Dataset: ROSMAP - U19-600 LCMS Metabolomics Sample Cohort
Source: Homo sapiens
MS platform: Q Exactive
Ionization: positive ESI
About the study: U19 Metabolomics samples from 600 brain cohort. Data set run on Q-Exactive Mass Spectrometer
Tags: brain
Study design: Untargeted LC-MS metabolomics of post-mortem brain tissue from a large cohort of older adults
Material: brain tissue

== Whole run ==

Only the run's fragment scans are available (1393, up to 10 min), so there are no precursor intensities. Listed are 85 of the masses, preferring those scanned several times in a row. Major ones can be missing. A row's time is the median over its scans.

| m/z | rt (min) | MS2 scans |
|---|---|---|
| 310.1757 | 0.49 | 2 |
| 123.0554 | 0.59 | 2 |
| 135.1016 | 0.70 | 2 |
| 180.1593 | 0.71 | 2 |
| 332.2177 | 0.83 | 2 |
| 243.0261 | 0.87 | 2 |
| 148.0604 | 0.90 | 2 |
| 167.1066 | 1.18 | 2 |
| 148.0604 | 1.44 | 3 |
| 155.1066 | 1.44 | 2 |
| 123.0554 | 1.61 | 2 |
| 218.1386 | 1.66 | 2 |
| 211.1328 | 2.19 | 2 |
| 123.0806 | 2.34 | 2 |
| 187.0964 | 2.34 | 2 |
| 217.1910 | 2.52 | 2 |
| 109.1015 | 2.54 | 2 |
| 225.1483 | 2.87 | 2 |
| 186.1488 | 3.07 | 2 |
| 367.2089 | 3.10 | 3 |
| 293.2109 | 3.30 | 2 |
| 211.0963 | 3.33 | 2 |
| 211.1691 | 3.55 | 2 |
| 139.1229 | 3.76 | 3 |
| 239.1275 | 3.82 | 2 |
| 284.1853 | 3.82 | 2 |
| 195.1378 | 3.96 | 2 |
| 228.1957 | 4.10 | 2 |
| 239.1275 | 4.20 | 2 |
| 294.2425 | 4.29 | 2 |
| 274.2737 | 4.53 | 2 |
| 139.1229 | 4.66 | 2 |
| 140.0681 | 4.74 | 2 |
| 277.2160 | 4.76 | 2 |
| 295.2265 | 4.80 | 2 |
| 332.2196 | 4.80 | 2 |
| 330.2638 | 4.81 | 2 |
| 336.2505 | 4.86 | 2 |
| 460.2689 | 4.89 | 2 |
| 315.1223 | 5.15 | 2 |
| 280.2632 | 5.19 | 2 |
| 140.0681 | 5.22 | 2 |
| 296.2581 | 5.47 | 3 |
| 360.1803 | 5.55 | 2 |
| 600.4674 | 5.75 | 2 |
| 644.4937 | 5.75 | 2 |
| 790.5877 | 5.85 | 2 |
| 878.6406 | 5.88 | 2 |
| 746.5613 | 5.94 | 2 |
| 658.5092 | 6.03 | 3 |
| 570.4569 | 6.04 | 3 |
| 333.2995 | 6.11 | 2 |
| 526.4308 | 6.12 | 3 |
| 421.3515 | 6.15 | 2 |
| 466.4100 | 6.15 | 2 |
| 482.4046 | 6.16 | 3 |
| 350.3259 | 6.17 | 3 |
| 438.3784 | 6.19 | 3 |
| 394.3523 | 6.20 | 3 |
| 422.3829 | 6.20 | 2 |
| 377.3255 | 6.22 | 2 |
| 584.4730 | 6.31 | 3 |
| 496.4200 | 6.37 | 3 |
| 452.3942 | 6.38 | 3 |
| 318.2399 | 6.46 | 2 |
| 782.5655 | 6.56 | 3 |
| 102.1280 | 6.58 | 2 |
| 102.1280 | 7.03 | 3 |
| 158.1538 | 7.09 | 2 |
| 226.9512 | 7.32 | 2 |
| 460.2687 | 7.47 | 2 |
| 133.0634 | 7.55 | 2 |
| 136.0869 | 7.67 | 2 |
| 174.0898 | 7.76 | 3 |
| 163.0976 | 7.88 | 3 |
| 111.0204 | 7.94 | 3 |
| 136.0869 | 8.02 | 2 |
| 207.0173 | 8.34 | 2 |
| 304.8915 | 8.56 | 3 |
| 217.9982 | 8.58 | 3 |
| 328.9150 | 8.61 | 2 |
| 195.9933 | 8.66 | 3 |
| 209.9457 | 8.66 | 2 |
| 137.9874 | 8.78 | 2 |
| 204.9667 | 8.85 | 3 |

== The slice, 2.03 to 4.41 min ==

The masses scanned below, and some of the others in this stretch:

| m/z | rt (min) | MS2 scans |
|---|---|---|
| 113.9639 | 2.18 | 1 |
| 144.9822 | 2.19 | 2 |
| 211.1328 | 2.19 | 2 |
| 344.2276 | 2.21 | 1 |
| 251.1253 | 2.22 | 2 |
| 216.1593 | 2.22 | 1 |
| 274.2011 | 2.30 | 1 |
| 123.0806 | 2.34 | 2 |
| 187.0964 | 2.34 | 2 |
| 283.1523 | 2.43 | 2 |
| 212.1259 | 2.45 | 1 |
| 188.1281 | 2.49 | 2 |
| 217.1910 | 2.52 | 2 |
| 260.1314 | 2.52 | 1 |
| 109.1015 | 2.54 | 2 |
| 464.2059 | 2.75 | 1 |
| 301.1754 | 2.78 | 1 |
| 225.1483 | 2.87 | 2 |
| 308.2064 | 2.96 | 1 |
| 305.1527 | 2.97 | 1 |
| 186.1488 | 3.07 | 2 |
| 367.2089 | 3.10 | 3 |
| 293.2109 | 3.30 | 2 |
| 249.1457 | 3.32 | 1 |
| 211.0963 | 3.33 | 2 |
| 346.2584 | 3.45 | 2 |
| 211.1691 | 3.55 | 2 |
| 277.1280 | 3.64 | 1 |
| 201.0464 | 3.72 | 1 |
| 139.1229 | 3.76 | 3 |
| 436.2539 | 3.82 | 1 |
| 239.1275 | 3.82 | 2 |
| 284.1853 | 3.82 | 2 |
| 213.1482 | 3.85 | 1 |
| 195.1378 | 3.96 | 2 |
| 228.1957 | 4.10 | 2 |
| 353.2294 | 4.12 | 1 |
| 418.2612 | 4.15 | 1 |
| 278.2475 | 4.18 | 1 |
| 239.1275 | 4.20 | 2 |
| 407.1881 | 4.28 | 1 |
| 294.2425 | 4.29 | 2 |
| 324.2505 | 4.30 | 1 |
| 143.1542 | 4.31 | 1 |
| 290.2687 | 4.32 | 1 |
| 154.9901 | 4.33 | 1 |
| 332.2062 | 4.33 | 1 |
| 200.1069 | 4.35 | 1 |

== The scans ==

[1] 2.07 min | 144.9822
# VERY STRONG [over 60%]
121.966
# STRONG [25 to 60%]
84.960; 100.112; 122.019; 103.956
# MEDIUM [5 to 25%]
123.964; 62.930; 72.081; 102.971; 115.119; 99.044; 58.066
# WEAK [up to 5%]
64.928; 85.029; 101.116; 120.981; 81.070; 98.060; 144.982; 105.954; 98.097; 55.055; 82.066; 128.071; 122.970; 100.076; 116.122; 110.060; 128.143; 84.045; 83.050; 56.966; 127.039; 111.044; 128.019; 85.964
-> Reads as inorganic or metal-containing ion.

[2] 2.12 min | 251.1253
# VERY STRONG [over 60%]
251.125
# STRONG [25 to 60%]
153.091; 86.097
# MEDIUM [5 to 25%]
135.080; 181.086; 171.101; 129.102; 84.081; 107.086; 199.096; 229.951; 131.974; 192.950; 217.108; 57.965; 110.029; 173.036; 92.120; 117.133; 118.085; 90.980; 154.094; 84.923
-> By mass alone: 171.101 C9H15O3+, 129.102 C6H13N2O+, 107.086 C8H11+, 86.097 C5H12N+, 84.081 C5H10N+. Commonly read as 86.097 (leucine or isoleucine immonium), 84.081 (lysine or pipecolate immonium), though other structures fit.

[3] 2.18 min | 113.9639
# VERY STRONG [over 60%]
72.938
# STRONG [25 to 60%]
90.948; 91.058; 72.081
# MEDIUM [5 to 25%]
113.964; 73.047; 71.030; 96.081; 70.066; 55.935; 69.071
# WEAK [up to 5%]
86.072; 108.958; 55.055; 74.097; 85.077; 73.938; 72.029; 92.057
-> Likely iron adduct ion: FeC2H4NO+.

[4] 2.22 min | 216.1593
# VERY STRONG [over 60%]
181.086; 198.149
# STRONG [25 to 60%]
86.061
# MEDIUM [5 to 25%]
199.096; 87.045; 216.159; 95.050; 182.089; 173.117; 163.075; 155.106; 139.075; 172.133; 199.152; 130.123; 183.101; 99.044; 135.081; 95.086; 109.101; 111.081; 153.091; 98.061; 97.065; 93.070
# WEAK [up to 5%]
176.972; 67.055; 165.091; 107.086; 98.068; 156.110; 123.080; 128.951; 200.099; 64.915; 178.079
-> Precursor loses H2O to 198.149. Ion C11H22NO3+, likely [M+H]+ of C11H21NO3; structure open.

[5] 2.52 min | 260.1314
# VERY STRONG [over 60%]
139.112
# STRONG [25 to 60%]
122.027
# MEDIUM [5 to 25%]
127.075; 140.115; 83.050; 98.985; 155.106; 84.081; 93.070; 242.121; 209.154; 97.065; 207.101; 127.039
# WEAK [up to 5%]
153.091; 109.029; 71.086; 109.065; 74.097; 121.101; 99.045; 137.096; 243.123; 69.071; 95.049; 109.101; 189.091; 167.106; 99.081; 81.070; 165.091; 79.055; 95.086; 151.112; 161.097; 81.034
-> Ion C12H22NO3S+, likely [M+H]+ of C12H21NO3S; structure open. Class: Carboxylic acids and derivatives.

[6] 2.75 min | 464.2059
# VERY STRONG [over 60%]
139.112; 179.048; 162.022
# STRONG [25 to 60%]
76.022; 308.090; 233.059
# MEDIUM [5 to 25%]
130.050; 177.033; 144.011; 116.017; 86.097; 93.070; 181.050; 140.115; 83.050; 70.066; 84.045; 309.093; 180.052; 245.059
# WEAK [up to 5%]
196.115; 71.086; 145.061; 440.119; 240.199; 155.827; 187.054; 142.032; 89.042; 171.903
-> Fragments: 179.048 C5H11N2O3S+, 139.112 C9H15O+. Ion C19H34N3O8S+, likely [M+H]+ of C19H33N3O8S; structure open. Class: Carboxylic acids and derivatives.
Structure candidates for C19H33N3O8S [M+H]+, most likely first:
  GSHNA, CCCCCC1OC(O)CC1SCC(NC(=O)CCC(N)C(=O)O)C(=O)NCC(=O)O: 0.43
  4-hydroxynonenal glutathione, CCCCCC(O)C(CC=O)SCC(NC(=O)CCC(N)C(=O)O)C(=O)NCC(=O)O: 0.22
  CCCCCC(O)CC=C(O)NC(CCC(=O)NC(CS)C(=O)NCC(=O)O)C(=O)O: 0.03
  something else: 0.32

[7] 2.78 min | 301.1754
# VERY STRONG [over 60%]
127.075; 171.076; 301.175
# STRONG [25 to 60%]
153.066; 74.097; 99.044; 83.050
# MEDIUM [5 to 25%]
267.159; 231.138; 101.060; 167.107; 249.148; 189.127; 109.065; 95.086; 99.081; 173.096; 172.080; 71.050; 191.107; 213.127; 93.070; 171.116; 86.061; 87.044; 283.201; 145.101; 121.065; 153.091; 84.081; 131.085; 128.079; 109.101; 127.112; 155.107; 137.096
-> Ion formula probably C14H25N2O5+. Another ion of the same compound would help confirm this.

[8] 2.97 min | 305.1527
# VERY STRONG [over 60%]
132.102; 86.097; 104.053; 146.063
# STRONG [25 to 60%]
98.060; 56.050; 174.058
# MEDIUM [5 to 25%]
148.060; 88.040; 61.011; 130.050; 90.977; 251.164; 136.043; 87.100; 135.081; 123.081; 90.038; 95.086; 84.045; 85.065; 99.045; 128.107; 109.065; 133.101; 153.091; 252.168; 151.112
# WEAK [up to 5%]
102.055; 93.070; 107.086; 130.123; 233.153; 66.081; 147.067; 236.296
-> Ion C13H25N2O4S+, likely [M+H]+ of C13H24N2O4S; structure open. Class: Carboxylic acids and derivatives.
Structure candidates for C13H24N2O4S [M+H]+, most likely first:
  N-acetyl-methionyl-leucine, CSCCC(NC(C)=O)C(=O)NC(CC(C)C)C(=O)O: 0.35
  N-acetyl-methionyl-isoleucine, CCC(C)C(NC(=O)C(CCSC)NC(C)=O)C(=O)O: 0.09
  something else: 0.56

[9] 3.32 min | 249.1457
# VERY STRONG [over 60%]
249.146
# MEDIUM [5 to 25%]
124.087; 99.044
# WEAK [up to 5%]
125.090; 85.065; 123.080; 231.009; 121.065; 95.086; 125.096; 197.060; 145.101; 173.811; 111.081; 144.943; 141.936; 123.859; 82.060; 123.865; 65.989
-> Ion C13H22NaO3+, likely [M+Na]+ of C13H22O3; structure open. Another ion of the same compound would help confirm this.

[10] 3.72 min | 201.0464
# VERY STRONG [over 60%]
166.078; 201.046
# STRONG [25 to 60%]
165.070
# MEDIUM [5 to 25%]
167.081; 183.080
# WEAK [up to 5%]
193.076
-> Composition C13H10Cl+; not identified further. Class: Benzene and substituted derivatives.

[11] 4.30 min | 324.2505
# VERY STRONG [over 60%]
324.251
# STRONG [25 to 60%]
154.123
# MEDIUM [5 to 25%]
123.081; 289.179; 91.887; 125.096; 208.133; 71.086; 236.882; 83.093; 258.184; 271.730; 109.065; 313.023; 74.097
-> Composition C17H35NNaO3+; not identified further. Another ion of the same compound would help confirm this.

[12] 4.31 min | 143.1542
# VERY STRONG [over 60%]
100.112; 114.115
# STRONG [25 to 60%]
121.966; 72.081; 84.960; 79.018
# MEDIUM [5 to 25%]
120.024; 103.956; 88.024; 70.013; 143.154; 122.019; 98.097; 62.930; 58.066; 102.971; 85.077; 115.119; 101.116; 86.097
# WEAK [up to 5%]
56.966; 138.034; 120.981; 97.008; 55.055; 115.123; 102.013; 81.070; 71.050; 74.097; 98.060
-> Ion C8H19N2+, likely [M+H]+ of C8H18N2; structure open.

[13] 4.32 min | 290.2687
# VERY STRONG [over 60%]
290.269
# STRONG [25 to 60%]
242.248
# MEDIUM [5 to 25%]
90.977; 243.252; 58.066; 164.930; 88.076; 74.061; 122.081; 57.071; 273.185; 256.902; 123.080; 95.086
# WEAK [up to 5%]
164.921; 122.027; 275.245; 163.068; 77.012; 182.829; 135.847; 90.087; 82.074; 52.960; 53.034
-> Ion C16H36NO3+, likely [M+H]+ of C16H35NO3; structure open. This scan alone may not settle the call.

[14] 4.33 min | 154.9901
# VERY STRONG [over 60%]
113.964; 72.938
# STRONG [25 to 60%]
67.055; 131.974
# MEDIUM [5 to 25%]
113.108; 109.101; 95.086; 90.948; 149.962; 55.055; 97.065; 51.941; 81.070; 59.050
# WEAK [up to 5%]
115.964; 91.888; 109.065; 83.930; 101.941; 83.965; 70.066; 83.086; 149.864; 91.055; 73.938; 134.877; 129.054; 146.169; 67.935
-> Likely iron adduct ion: FeC4H7N2O+.

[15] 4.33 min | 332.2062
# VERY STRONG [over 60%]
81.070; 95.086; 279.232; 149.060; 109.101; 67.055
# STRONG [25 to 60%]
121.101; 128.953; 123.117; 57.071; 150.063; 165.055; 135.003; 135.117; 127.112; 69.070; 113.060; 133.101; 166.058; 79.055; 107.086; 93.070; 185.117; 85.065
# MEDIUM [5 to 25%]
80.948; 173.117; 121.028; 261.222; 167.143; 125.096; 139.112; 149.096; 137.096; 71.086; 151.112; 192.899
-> By mass alone: 123.117 C9H15+, 121.101 C9H13+, 109.101 C8H13+, 95.086 C7H11+, 81.070 C6H9+.

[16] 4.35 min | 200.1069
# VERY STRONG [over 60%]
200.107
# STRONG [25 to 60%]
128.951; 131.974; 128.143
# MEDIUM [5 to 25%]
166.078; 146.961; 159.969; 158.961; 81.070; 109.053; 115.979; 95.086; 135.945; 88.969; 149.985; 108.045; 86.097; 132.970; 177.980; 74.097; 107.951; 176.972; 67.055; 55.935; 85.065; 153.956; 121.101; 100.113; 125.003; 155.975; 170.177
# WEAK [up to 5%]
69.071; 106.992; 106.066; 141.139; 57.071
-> Ion formula probably C13H14NO+. This spectrum alone may not be enough to confirm it. Much of the strong signal is not assigned to this ion.

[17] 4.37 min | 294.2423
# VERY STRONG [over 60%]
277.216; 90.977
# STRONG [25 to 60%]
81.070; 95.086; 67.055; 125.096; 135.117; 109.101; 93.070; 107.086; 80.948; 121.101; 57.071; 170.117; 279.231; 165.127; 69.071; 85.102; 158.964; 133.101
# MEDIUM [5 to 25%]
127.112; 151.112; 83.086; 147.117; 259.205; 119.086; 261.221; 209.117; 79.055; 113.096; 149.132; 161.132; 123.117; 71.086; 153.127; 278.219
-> Precursor loses NH3 to 277.216, H2O + NH3 to 259.205. A weak lead: FA 18:3;O amide, C18H31NO2, [M+H]+.

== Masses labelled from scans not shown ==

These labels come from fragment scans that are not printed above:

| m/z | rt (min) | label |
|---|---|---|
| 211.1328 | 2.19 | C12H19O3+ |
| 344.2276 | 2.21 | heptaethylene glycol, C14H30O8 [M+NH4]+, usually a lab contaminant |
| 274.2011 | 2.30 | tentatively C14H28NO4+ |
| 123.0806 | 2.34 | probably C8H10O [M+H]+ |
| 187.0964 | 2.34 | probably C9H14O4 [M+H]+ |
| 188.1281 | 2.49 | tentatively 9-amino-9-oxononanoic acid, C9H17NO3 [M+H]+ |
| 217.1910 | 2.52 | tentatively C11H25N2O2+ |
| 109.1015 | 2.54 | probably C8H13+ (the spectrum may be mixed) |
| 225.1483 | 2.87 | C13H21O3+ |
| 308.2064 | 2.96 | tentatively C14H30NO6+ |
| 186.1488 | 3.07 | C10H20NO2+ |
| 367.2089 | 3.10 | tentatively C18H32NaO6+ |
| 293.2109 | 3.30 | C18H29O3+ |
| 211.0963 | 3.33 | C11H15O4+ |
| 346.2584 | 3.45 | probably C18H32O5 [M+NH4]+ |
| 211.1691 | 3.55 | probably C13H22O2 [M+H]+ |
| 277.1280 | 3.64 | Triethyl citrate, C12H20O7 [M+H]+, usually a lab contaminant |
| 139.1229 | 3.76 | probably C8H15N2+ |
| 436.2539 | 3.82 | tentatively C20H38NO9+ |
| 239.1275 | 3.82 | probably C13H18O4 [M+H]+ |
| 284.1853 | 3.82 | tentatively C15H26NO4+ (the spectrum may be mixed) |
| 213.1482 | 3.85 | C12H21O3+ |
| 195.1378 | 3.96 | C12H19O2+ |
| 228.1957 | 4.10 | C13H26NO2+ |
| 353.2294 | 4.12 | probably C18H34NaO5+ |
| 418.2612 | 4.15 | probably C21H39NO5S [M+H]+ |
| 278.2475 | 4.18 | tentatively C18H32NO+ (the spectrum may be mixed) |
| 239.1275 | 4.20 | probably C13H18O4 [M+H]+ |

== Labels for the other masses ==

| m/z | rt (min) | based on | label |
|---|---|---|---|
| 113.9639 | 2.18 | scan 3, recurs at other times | probably an iron adduct ion (perhaps background, or a peak's tail) |
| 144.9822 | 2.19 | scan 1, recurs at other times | probably an inorganic or metal-containing ion (perhaps background, or a peak's tail) |
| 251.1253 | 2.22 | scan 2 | unassigned |
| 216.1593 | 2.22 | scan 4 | probably C11H21NO3 [M+H]+ |
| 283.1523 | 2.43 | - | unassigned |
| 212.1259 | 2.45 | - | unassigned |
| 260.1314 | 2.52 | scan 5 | probably C12H21NO3S [M+H]+ |
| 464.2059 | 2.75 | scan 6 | probably C19H33N3O8S [M+H]+ |
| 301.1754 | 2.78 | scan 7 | tentatively C14H25N2O5+ |
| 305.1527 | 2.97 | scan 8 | probably C13H24N2O4S [M+H]+ |
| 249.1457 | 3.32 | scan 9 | probably C13H22O3 [M+Na]+ |
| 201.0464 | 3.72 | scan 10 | C13H10Cl+ |
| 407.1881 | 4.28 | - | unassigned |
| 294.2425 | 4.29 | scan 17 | tentatively FA 18:3;O amide, C18H31NO2 [M+H]+ |
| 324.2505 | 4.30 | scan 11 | probably C17H35NNaO3+ |
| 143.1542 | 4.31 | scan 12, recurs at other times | probably C8H18N2 [M+H]+ (perhaps background, or a peak's tail) |
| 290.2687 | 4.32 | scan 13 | probably C16H35NO3 [M+H]+ |
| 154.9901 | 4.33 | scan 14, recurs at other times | probably an iron adduct ion (perhaps background, or a peak's tail) |
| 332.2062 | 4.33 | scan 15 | unassigned |
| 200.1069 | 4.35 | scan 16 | tentatively C13H14NO+ (the spectrum may be mixed) |